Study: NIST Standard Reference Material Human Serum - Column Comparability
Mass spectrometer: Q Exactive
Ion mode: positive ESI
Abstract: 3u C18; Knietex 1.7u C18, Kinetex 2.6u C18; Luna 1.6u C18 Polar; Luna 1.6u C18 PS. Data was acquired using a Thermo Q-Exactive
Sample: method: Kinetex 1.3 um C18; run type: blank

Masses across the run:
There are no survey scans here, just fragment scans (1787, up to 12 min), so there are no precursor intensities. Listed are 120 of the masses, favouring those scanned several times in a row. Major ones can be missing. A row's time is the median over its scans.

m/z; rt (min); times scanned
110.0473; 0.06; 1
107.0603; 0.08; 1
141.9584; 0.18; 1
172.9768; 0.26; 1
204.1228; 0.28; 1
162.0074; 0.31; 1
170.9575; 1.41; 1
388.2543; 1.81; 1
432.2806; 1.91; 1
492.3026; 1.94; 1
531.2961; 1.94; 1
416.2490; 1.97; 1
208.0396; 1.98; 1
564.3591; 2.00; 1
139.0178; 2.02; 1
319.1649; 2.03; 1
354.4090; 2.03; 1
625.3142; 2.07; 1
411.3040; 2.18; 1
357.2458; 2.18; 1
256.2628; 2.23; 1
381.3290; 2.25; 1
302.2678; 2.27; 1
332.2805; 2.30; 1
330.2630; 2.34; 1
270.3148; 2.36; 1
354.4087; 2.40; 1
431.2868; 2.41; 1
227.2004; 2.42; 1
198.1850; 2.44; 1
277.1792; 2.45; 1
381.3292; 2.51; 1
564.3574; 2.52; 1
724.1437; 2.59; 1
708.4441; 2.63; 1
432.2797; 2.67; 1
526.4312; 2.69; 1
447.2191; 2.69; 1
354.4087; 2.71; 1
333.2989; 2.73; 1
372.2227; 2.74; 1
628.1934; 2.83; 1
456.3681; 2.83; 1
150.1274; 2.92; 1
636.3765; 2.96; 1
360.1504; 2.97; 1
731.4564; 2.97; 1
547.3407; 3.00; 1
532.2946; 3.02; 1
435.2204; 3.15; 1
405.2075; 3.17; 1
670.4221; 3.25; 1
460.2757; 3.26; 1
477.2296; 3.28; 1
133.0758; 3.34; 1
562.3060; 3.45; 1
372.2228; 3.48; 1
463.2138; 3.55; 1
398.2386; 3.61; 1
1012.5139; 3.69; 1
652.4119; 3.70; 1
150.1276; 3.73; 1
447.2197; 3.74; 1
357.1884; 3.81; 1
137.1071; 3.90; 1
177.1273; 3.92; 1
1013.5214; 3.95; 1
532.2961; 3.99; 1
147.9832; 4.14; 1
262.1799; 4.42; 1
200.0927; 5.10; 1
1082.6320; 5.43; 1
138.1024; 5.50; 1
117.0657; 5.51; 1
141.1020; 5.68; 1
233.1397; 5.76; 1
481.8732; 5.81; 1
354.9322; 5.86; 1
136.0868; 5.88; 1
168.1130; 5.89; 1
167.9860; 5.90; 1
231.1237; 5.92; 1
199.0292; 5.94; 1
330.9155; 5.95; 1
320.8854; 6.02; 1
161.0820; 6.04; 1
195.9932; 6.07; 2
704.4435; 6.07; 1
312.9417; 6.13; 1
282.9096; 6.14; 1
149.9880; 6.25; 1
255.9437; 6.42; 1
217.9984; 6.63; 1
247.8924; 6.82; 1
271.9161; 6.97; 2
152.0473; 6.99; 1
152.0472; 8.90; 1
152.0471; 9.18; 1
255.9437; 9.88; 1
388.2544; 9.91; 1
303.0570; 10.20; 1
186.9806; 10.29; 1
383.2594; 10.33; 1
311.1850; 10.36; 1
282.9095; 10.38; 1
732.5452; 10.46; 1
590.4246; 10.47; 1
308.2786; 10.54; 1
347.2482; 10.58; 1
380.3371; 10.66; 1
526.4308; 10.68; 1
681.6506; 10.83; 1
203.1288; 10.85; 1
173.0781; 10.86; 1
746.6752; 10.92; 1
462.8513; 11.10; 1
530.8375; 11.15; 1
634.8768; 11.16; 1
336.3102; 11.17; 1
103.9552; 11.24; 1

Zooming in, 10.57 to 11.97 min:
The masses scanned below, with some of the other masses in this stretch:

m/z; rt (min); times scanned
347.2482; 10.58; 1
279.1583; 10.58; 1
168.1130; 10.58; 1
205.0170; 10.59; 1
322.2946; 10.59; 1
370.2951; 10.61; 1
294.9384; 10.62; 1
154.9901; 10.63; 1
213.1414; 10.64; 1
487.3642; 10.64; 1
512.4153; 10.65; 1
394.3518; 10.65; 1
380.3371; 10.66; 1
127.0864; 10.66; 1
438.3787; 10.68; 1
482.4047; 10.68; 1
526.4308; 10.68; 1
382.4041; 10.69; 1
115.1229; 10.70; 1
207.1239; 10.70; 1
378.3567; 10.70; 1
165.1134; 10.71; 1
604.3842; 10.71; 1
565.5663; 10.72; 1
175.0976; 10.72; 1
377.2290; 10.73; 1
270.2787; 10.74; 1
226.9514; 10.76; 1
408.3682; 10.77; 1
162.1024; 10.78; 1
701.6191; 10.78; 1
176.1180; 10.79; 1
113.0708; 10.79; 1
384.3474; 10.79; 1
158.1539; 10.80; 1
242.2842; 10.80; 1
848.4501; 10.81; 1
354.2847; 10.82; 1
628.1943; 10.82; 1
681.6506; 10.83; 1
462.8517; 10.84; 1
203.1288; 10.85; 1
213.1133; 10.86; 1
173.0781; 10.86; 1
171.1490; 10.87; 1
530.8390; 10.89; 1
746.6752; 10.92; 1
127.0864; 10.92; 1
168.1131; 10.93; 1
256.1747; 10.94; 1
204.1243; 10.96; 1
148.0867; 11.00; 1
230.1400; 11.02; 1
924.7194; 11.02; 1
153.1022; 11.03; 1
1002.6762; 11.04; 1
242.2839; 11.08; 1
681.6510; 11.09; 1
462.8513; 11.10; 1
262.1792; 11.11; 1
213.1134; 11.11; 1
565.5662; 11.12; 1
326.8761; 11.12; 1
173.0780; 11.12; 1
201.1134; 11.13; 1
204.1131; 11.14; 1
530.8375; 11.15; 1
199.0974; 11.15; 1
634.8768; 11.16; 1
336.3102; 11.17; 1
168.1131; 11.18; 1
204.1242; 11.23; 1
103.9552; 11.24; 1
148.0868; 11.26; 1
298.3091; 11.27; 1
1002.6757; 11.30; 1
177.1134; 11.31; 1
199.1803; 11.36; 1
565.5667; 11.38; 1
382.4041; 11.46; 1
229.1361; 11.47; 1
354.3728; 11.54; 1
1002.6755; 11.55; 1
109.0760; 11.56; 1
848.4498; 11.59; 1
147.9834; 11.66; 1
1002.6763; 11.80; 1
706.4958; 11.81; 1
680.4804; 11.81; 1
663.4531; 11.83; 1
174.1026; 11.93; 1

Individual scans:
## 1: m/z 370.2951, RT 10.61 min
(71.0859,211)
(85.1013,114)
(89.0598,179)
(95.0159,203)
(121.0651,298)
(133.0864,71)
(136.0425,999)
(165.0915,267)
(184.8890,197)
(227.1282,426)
Ion formula C21H40NO4+; adduct and structure open. Estimated probability 0.97.
Peak assignments: 227.1282: C12H19O4+; 165.0915: C10H13O2+; 121.0651: C8H9O+; 85.1013: C6H13+; 71.0859: C5H11+

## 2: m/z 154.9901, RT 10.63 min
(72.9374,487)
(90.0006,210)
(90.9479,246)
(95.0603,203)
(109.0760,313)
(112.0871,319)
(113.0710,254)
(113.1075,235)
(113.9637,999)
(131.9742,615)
Probably not a sample metabolite as such: iron adduct ion, FeC4H7N2O+. Estimated probability 0.94.

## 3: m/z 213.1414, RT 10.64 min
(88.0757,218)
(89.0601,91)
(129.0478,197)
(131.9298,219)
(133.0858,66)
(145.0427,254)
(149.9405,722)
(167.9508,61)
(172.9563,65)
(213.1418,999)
Not annotated.

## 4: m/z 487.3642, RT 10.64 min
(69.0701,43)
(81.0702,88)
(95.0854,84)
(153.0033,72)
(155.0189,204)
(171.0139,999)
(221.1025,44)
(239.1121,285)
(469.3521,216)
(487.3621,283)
Low-mass fragments fit 95.0854 C7H11+, 81.0702 C6H9+.

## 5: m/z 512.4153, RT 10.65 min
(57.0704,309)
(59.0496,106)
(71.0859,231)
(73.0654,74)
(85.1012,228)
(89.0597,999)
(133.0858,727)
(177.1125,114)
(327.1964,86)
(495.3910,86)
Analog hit: Polidocanol | CCCCCCCCCCCCOCCOCCOCCOCCOCCOCCOCCOCCOCCO | [M+NH4]+ | delta -88.0524 | -C4H8O2. (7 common, 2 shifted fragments) That gives C26H54O8 ([M+NH4]+). The formula is firmer than the structure.
Peak assignments: 495.3910: C26H55O8+ (loss of NH3); 177.1125: C8H17O4+; 133.0858: C6H13O3+; 89.0597: C4H9O2+; 85.1012: C6H13+; 73.0654: C4H9O+; 71.0859: C5H11+; 57.0704: C4H9+

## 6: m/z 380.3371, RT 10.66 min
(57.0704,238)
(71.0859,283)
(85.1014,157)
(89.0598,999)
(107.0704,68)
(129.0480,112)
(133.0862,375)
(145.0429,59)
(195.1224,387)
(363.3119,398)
[M+NH4]+ of C20H42O5; probably 3,6,9,12-Tetraoxatetracosan-1-ol, CCCCCCCCCCCCOCCOCCOCCOCCO or a near isomer. Estimated probability 0.71. Class: Organooxygen compounds. A better scan would help confirm this.
Peak assignments: 195.1224: C8H19O5+; 107.0704: C4H11O3+; 85.1014: C6H13+; 71.0859: C5H11+; 57.0704: C4H9+

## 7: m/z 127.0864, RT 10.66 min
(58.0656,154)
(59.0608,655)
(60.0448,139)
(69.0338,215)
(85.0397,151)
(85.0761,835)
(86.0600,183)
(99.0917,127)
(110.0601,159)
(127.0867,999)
Ion formula C6H11N2O+; adduct and structure open. Estimated probability 1.00.
Peak assignments: 127.0867: precursor; 110.0601: C6H8NO+ (loss of NH3); 99.0917: C5H11N2+ (loss of CO); 86.0600: C4H8NO+ (loss of C2H3N); 85.0761: C4H9N2+ (loss of C2H2O); 85.0397: C3H5N2O+ (loss of C3H6); 69.0338: C4H5O+ (loss of C2H6N2); 60.0448: C2H6NO+ (loss of C4H5N); 59.0608: C2H7N2+ (loss of C4H4O); 58.0656: C3H8N+ (loss of C3H3NO)

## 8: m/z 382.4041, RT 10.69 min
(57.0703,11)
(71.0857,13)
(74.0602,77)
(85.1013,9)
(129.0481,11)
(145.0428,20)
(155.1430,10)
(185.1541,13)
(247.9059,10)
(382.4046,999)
Likely formula C25H51NO ([M+H]+, ion C25H52NO+). Estimated probability 0.72.
Peak assignments: 382.4046: precursor; 155.1430: C10H19O+; 85.1013: C6H13+; 74.0602: C3H8NO+; 71.0857: C5H11+; 57.0703: C4H9+

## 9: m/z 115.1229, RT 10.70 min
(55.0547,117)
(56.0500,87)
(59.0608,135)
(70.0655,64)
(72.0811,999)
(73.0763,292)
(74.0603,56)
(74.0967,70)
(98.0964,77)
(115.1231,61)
Likely formula C6H14N2 ([M+H]+, ion C6H15N2+). Estimated probability 0.84.
Peak assignments: 115.1231: precursor; 98.0964: C6H12N+ (loss of NH3); 74.0967: C4H12N+ (loss of C2H3N); 73.0763: C3H9N2+ (loss of C3H6); 72.0811: C4H10N+ (loss of C2H5N); 70.0655: C4H8N+ (loss of C2H7N); 59.0608: C2H7N2+ (loss of C4H8); 56.0500: C3H6N+ (loss of C3H9N); 55.0547: C4H7+ (loss of C2H8N2)

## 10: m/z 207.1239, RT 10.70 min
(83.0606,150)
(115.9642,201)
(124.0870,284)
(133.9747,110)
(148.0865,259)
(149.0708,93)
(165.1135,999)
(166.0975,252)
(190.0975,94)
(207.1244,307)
Ion formula C10H15N4O+; adduct and structure open. Estimated probability 0.95.
Peak assignments: 207.1244: precursor; 190.0975: C10H12N3O+ (loss of NH3); 166.0975: C8H12N3O+ (loss of C2H3N); 165.1135: C8H13N4+ (loss of C2H2O); 149.0708: C8H9N2O+ (loss of C2H6N2); 148.0865: C8H10N3+ (loss of C2H5NO); 124.0870: C6H10N3+ (loss of C4H5NO); 83.0606: C4H7N2+

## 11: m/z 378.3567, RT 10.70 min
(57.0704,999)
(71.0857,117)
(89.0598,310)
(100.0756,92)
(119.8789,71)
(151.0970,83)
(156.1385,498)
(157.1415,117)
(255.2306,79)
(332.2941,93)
Low-mass fragments fit 156.1385 C9H18NO+, 100.0756 C5H10NO+, 89.0598 C4H9O2+, 71.0857 C5H11+, 57.0704 C4H9+. Often a marker: 89.0598 (polyethylene glycol unit); isomers are possible.

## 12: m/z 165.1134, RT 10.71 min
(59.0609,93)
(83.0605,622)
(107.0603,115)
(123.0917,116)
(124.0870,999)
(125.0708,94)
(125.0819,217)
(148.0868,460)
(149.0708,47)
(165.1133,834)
Ion formula C8H13N4+; adduct and structure open. Estimated probability 1.00.
Peak assignments: 165.1133: precursor; 148.0868: C8H10N3+ (loss of NH3); 125.0819: C5H9N4+ (loss of C3H4); 124.0870: C6H10N3+ (loss of C2H3N); 123.0917: C7H11N2+ (loss of CH2N2); 107.0603: C6H7N2+ (loss of C2H6N2); 83.0605: C4H7N2+ (loss of C4H6N2); 59.0609: C2H7N2+

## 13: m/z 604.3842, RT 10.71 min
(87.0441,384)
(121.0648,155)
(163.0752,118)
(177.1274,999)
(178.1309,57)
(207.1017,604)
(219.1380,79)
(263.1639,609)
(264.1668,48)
[M+NH4]+ of C34H50O8: Cc1cc(CCC(=O)OCCOCCOCCOC(=O)CCc2cc(C)c(O)c(C(C)(C)C)c2)cc(C(C)(C)C)c1O, or an isomer much like it. Estimated probability 0.94. Class: Benzene and substituted derivatives.
Candidates for C34H50O8 [M+NH4]+, with the chance of each: Cc1cc(CCC(=O)OCCOCCOCCOC(=O)CCc2cc(C)c(O)c(C(C)(C)C)c2)cc(C(C)(C)C)c1O: 43%; something else: 57%
Peak assignments: 263.1639: C16H23O3+; 219.1380: C14H19O2+; 207.1017: C12H15O3+; 177.1274: C12H17O+; 163.0752: C10H11O2+; 121.0648: C8H9O+; 87.0441: C4H7O2+

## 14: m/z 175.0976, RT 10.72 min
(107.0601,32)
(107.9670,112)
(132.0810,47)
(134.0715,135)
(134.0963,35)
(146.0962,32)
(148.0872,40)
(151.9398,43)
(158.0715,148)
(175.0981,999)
Ion formula C9H11N4+; adduct and structure open. Estimated probability 1.00.
Peak assignments: 175.0981: precursor; 158.0715: C9H8N3+ (loss of NH3); 148.0872: C8H10N3+ (loss of HCN); 134.0715: C7H8N3+ (loss of C2H3N); 107.0601: C6H7N2+ (loss of C3H4N2)

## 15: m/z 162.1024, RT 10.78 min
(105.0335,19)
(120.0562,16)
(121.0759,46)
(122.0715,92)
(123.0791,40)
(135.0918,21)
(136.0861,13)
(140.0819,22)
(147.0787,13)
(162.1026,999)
Ion formula C9H12N3+; adduct and structure open. Estimated probability 0.92.
Peak assignments: 162.1026: precursor; 147.0787: C8H9N3+•; 136.0861: C7H10N3+ (loss of C2H2); 135.0918: C8H11N2+ (loss of HCN); 123.0791: C6H9N3+•; 122.0715: C6H8N3+ (loss of C3H4); 121.0759: C7H9N2+ (loss of C2H3N); 120.0562: C6H6N3+ (loss of C3H6)

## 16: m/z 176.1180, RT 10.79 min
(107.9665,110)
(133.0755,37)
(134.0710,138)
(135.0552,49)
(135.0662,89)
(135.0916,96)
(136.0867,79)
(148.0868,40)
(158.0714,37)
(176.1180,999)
Ion formula C10H14N3+; adduct and structure open. Estimated probability 0.99.
Peak assignments: 176.1180: precursor; 148.0868: C8H10N3+ (loss of C2H4); 136.0867: C7H10N3+ (loss of C3H4); 135.0916: C8H11N2+ (loss of C2H3N); 134.0710: C7H8N3+ (loss of C3H6); 133.0755: C8H9N2+ (loss of C2H5N)

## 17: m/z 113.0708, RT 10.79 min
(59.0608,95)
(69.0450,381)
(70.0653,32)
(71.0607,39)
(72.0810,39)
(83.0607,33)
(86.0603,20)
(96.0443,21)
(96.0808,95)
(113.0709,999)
Likely formula C5H8N2O ([M+H]+, ion C5H9N2O+). Estimated probability 0.87.
Peak assignments: 113.0709: precursor; 96.0443: C5H6NO+ (loss of NH3); 86.0603: C4H8NO+ (loss of HCN); 83.0607: C4H7N2+ (loss of CH2O); 71.0607: C3H7N2+ (loss of C2H2O); 70.0653: C4H8N+ (loss of HNCO); 69.0450: C3H5N2+ (loss of C2H4O); 59.0608: C2H7N2+ (loss of C3H2O)

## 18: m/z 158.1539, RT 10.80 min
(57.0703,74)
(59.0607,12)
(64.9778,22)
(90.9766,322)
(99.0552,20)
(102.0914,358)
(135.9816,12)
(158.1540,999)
Likely formula C9H19NO ([M+H]+, ion C9H20NO+). Estimated probability 0.99.
Peak assignments: 158.1540: precursor; 102.0914: C5H12NO+ (loss of C4H8); 57.0703: C4H9+

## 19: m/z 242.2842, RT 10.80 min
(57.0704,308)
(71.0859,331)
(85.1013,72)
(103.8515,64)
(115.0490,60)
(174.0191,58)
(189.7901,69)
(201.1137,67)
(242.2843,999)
Ion formula C16H36N+; adduct and structure open. Estimated probability 1.00. Class: Organonitrogen compounds.
Peak assignments: 242.2843: precursor; 85.1013: C6H13+; 71.0859: C5H11+; 57.0704: C4H9+

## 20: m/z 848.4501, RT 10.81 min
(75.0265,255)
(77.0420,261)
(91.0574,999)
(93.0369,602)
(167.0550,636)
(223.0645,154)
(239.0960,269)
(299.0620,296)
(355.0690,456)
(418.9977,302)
Reads as siloxane background ion. Estimated probability 0.95.

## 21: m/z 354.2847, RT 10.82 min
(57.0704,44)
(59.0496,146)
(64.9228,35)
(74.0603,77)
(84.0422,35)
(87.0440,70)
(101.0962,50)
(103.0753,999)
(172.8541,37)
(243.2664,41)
Likely formula C17H36O6 ([M+NH4]+, ion C17H40NO6+). Estimated probability 0.92. Class: Organooxygen compounds.
Candidates for C17H36O6 [M+NH4]+, with the chance of each: CCCCOCCOCCOCOCCOCCOCCCC: 24%; something else: 76%
Peak assignments: 103.0753: C5H11O2+; 101.0962: C6H13O+; 87.0440: C4H7O2+; 59.0496: C3H7O+; 57.0704: C4H9+

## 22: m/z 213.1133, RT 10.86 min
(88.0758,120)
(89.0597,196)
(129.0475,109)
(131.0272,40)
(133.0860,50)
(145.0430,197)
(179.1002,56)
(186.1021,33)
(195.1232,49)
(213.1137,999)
Precursor loses HCN to 186.1021. Low-mass fragments fit 133.0860 C6H13O3+, 89.0597 C4H9O2+, 88.0758 C4H10NO+. Often a marker: 133.0860 (polyethylene glycol unit), 89.0597 (polyethylene glycol unit); isomers are possible.

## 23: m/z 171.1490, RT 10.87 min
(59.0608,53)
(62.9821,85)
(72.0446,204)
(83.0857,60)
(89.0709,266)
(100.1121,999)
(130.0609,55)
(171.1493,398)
Likely formula C9H18N2O ([M+H]+, ion C9H19N2O+). Estimated probability 0.92.
Peak assignments: 171.1493: precursor; 100.1121: C6H14N+ (loss of C3H5NO); 89.0709: C3H9N2O+ (loss of C6H10); 83.0857: C6H11+ (loss of C3H8N2O); 72.0446: C3H6NO+ (loss of C6H13N); 59.0608: C2H7N2+

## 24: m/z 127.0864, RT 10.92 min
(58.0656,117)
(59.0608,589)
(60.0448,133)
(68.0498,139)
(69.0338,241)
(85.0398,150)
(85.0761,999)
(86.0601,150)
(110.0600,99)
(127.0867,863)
Ion formula C6H11N2O+; adduct and structure open. Estimated probability 1.00.
Peak assignments: 127.0867: precursor; 110.0600: C6H8NO+ (loss of NH3); 86.0601: C4H8NO+ (loss of C2H3N); 85.0761: C4H9N2+ (loss of C2H2O); 85.0398: C3H5N2O+ (loss of C3H6); 69.0338: C4H5O+ (loss of C2H6N2); 68.0498: C4H6N+ (loss of C2H5NO); 60.0448: C2H6NO+ (loss of C4H5N); 59.0608: C2H7N2+ (loss of C4H4O); 58.0656: C3H8N+ (loss of C3H3NO)

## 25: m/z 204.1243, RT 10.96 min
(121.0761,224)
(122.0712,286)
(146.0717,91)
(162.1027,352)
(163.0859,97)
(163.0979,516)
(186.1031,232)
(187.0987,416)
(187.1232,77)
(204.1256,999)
Ion formula C10H14N5+; adduct and structure open. Estimated probability 0.99.
Peak assignments: 204.1256: precursor; 187.0987: C10H11N4+ (loss of NH3); 163.0979: C8H11N4+ (loss of C2H3N); 163.0859: C7H9N5+•; 162.1027: C9H12N3+ (loss of CH2N2); 146.0717: C8H8N3+ (loss of C2H6N2); 122.0712: C6H8N3+ (loss of C4H6N2); 121.0761: C7H9N2+ (loss of C3H5N3)

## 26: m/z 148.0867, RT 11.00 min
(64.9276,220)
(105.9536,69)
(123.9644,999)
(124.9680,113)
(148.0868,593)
Ion formula C8H10N3+; adduct and structure open. Another ion of the same compound would help confirm this. Much of the strong signal is not assigned to this ion.

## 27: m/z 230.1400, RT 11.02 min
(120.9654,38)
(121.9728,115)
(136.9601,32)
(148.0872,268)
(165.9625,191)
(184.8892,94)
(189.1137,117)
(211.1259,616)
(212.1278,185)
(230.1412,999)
Ion formula probably C12H16N5+. The call may need more than this one scan.

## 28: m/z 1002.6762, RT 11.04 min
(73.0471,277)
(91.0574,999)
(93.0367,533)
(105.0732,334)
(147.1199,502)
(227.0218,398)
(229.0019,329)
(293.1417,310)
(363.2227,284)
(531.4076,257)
No annotation.

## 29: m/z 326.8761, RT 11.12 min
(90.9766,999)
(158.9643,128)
Probably not a sample metabolite as such: salt cluster ion, C2H6O6Cl2Na4K+. Estimated probability 0.97.

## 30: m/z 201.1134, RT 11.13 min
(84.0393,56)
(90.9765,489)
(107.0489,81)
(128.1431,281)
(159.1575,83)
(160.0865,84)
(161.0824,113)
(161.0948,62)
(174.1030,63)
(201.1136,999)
Ion formula probably C11H13N4+. The call may need more than this one scan.

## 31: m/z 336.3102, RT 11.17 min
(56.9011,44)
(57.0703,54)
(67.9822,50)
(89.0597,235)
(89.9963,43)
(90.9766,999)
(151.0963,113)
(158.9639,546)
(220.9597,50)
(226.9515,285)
Low-mass fragments fit 89.0597 C4H9O2+, 57.0703 C4H9+. Often a marker: 89.0597 (polyethylene glycol unit); isomers are possible.

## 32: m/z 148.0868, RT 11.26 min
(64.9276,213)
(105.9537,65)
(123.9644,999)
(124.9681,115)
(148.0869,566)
Ion formula probably C8H10N3+. May be an in-source fragment. Much of the strong signal is not assigned to this ion.

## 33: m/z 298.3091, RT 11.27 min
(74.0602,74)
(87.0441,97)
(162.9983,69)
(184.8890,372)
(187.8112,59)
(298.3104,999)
Low-mass fragments fit 87.0441 C4H7O2+, 74.0602 C3H8NO+.

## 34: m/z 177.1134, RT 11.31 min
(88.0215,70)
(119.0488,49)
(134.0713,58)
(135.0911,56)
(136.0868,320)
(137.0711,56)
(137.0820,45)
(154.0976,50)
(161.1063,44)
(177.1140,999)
Ion formula probably C9H13N4+. The call may need more than this one scan. Estimated probability 0.84.
Peak assignments: 177.1140: precursor; 137.0820: C6H9N4+ (loss of C3H4); 136.0868: C7H10N3+ (loss of C2H3N); 135.0911: C8H11N2+ (loss of CH2N2); 134.0713: C7H8N3+ (loss of C2H5N)

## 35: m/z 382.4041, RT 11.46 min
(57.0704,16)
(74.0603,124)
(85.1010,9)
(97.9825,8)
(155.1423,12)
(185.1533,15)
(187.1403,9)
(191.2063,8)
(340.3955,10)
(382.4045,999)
Tentatively N-docosyl-N-methylacetamide, CCCCCCCCCCCCCCCCCCCCCCN(C)C(C)=O or a related isomer (C25H51NO, [M+H]+). Estimated probability 0.66.
Peak assignments: 382.4045: precursor; 155.1423: C10H19O+; 85.1010: C6H13+; 74.0603: C3H8NO+; 57.0704: C4H9+

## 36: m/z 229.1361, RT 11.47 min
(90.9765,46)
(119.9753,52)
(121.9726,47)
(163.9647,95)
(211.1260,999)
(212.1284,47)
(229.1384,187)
Formula candidates: C11H21N2OS+ 0.41. Precursor loses H2O to 211.1260.

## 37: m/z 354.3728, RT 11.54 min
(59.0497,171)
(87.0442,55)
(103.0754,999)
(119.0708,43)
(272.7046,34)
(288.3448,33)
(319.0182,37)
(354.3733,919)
Low-mass fragments fit 103.0754 C5H11O2+, 87.0442 C4H7O2+, 59.0497 C3H7O+.

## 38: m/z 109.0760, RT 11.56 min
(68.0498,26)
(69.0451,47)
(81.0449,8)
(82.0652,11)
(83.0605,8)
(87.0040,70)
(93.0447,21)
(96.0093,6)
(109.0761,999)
Ion formula C6H9N2+; adduct and structure open. Estimated probability 0.98. Class: Diazines.
Peak assignments: 109.0761: precursor; 93.0447: C5H5N2+ (loss of CH4); 83.0605: C4H7N2+ (loss of C2H2); 82.0652: C5H8N+ (loss of HCN); 81.0449: C4H5N2+ (loss of C2H4); 69.0451: C3H5N2+ (loss of C3H4); 68.0498: C4H6N+ (loss of C2H3N)

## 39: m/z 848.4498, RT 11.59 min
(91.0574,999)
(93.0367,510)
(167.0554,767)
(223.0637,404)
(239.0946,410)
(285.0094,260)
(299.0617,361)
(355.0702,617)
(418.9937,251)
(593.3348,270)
Reads as siloxane background ion. Estimated probability 0.95.

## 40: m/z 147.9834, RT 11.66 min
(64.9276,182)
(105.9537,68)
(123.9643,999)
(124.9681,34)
Reads as inorganic or metal-containing ion. Estimated probability 0.80.

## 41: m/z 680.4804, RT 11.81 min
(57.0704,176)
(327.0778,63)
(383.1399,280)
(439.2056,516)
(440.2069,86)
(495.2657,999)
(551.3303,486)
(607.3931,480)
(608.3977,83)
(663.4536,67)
[M+NH4]+ of C42H63O4P: Tris(2,4-di-tert-butylphenyl)phosphate, CC(C)(C)c1ccc(OP(=O)(Oc2ccc(C(C)(C)C)cc2C(C)(C)C)Oc2ccc(C(C)(C)C)cc2C(C)(C)C)c(C(C)(C)C)c1, or an isomer much like it. Estimated probability 0.92. Class: Organic phosphoric acids and derivatives.
Candidates for C42H63O4P [M+NH4]+, with the chance of each: Tris(2,4-di-tert-butylphenyl)phosphate, CC(C)(C)c1ccc(OP(=O)(Oc2ccc(C(C)(C)C)cc2C(C)(C)C)Oc2ccc(C(C)(C)C)cc2C(C)(C)C)c(C(C)(C)C)c1: 42%; something else: 58%
Peak assignments: 663.4536: C42H64O4P+ (loss of NH3); 607.3931: C38H56O4P+ (loss of C4H11N); 551.3303: C34H48O4P+; 495.2657: C30H40O4P+; 383.1399: C22H24O4P+; 327.0778: C18H16O4P+; 57.0704: C4H9+

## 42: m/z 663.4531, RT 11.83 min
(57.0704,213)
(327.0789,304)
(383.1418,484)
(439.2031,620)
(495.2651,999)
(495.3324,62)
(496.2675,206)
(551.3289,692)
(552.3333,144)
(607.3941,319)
Elutes with scan 41, and the two masses fit one molecule, C42H63O4P, as [M+NH4]+ there and [M+H]+ here. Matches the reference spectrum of Tris(2,4-di-tert-butylphenyl)phosphate. Formula C42H63O4P, ion [M+H]+, structure CC(C)(C)c1ccc(OP(=O)(Oc2ccc(C(C)(C)C)cc2C(C)(C)C)Oc2ccc(C(C)(C)C)cc2C(C)(C)C)c(C(C)(C)C)c1.
Peak assignments: 551.3289: C34H48O4P+; 495.2651: C30H40O4P+; 439.2031: C26H32O4P+; 383.1418: C22H24O4P+; 327.0789: C18H16O4P+

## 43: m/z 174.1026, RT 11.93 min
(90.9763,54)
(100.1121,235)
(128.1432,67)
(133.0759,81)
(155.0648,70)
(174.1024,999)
Low-mass fragments fit 133.0759 C8H9N2+, 100.1121 C6H14N+.

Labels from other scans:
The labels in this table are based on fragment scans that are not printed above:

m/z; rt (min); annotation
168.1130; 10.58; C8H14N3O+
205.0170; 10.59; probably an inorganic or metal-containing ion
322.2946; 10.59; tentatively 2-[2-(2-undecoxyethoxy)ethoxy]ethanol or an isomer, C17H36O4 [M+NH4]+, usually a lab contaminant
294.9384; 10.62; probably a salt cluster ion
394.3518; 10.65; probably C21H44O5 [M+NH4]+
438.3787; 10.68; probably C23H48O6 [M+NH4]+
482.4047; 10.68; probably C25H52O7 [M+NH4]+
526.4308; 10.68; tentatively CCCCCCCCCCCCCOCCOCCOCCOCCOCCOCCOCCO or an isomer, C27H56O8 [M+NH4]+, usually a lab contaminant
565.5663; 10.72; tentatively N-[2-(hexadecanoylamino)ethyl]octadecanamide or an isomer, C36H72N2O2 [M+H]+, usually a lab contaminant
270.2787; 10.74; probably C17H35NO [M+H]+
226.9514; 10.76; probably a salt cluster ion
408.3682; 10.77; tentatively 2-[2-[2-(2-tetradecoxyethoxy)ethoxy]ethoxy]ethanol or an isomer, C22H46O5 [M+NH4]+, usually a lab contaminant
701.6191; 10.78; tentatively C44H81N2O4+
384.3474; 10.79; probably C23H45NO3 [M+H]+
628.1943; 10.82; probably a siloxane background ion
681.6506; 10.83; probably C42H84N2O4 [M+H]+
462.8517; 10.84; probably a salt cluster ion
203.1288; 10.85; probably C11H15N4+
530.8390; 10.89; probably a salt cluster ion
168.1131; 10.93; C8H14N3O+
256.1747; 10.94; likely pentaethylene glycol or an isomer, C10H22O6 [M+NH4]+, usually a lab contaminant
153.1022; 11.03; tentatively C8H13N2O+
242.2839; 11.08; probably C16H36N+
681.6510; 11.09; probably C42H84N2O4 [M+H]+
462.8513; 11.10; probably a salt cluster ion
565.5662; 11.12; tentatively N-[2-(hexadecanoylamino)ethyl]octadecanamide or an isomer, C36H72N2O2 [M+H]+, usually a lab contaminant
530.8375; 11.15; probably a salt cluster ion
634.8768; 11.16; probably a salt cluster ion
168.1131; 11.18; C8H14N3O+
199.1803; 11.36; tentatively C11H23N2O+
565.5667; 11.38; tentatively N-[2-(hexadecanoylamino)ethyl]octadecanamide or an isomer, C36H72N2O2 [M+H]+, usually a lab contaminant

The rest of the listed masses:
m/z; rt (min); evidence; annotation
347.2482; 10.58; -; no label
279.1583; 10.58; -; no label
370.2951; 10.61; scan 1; C21H40NO4+
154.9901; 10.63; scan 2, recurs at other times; probably an iron adduct ion (perhaps background, or a peak's tail)
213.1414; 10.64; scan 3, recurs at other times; no label (perhaps background, or a peak's tail)
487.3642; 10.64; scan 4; no label
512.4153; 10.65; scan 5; probably C26H54O8 [M+NH4]+
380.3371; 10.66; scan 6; likely 3,6,9,12-Tetraoxatetracosan-1-ol or an isomer, C20H42O5 [M+NH4]+, usually a lab contaminant
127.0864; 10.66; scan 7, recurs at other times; C6H11N2O+ (perhaps background, or a peak's tail)
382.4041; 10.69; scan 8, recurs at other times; probably C25H51NO [M+H]+ (perhaps background, or a peak's tail)
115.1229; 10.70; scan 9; probably C6H14N2 [M+H]+
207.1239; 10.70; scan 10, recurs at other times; C10H15N4O+ (perhaps background, or a peak's tail)
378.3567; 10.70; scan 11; no label
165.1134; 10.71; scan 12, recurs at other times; C8H13N4+ (perhaps background, or a peak's tail)
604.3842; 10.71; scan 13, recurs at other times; Cc1cc(CCC(=O)OCCOCCOCCOC(=O)CCc2cc(C)c(O)c(C(C)(C)C)c2)cc(C(C)(C)C)c1O or an isomer, C34H50O8 [M+NH4]+, usually a lab contaminant (perhaps background, or a peak's tail)
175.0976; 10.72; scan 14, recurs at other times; C9H11N4+ (perhaps background, or a peak's tail)
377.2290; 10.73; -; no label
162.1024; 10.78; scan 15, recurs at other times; C9H12N3+ (perhaps background, or a peak's tail)
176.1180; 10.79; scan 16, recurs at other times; C10H14N3+ (perhaps background, or a peak's tail)
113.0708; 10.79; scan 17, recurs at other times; probably C5H8N2O [M+H]+ (perhaps background, or a peak's tail)
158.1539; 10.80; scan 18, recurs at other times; probably C9H19NO [M+H]+ (perhaps background, or a peak's tail)
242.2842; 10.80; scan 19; C16H36N+
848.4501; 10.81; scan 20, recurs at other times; probably a siloxane background ion (perhaps background, or a peak's tail)
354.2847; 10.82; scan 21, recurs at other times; probably C17H36O6 [M+NH4]+ (perhaps background, or a peak's tail)
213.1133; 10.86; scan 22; no label
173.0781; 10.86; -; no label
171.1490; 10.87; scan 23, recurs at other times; probably C9H18N2O [M+H]+ (perhaps background, or a peak's tail)
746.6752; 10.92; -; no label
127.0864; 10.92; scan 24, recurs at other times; C6H11N2O+ (perhaps background, or a peak's tail)
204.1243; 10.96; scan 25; C10H14N5+
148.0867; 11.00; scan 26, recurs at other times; probably C8H10N3+ (the spectrum may be mixed) (perhaps background, or a peak's tail)
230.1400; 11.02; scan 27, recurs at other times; tentatively C12H16N5+ (perhaps background, or a peak's tail)
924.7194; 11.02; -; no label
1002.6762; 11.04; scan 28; no label
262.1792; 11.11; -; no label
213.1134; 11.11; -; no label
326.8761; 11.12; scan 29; probably a salt cluster ion
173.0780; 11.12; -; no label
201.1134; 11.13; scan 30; tentatively C11H13N4+
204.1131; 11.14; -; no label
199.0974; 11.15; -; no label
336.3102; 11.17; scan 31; no label
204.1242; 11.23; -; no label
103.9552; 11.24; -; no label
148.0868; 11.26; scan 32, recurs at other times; tentatively C8H10N3+ (the spectrum may be mixed) (perhaps background, or a peak's tail)
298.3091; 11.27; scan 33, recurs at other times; no label (perhaps background, or a peak's tail)
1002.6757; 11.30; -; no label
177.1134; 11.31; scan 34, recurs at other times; tentatively C9H13N4+ (perhaps background, or a peak's tail)
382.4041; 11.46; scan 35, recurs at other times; tentatively N-docosyl-N-methylacetamide or an isomer, C25H51NO [M+H]+ (perhaps background, or a peak's tail)
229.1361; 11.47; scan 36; no label
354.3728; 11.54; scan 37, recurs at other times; no label (perhaps background, or a peak's tail)
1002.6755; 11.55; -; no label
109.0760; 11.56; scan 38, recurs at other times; C6H9N2+ (perhaps background, or a peak's tail)
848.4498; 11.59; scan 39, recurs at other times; probably a siloxane background ion (perhaps background, or a peak's tail)
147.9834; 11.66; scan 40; probably an inorganic or metal-containing ion
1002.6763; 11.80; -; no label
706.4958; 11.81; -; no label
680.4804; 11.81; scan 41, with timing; probably [M+NH4]+ of the molecule that gives 663.4531 (putatively Tris(2,4-di-tert-butylphenyl)phosphate), usually a lab contaminant
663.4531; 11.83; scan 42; putatively Tris(2,4-di-tert-butylphenyl)phosphate, C42H63O4P [M+H]+, usually a lab contaminant
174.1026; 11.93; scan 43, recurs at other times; no label (perhaps background, or a peak's tail)

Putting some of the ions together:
- At 11.83 min, 2 masses probably come from one molecule, putatively Tris(2,4-di-tert-butylphenyl)phosphate (C42H63O4P), usually a lab contaminant: 663.4531 [M+H]+ and 680.4804 [M+NH4]+.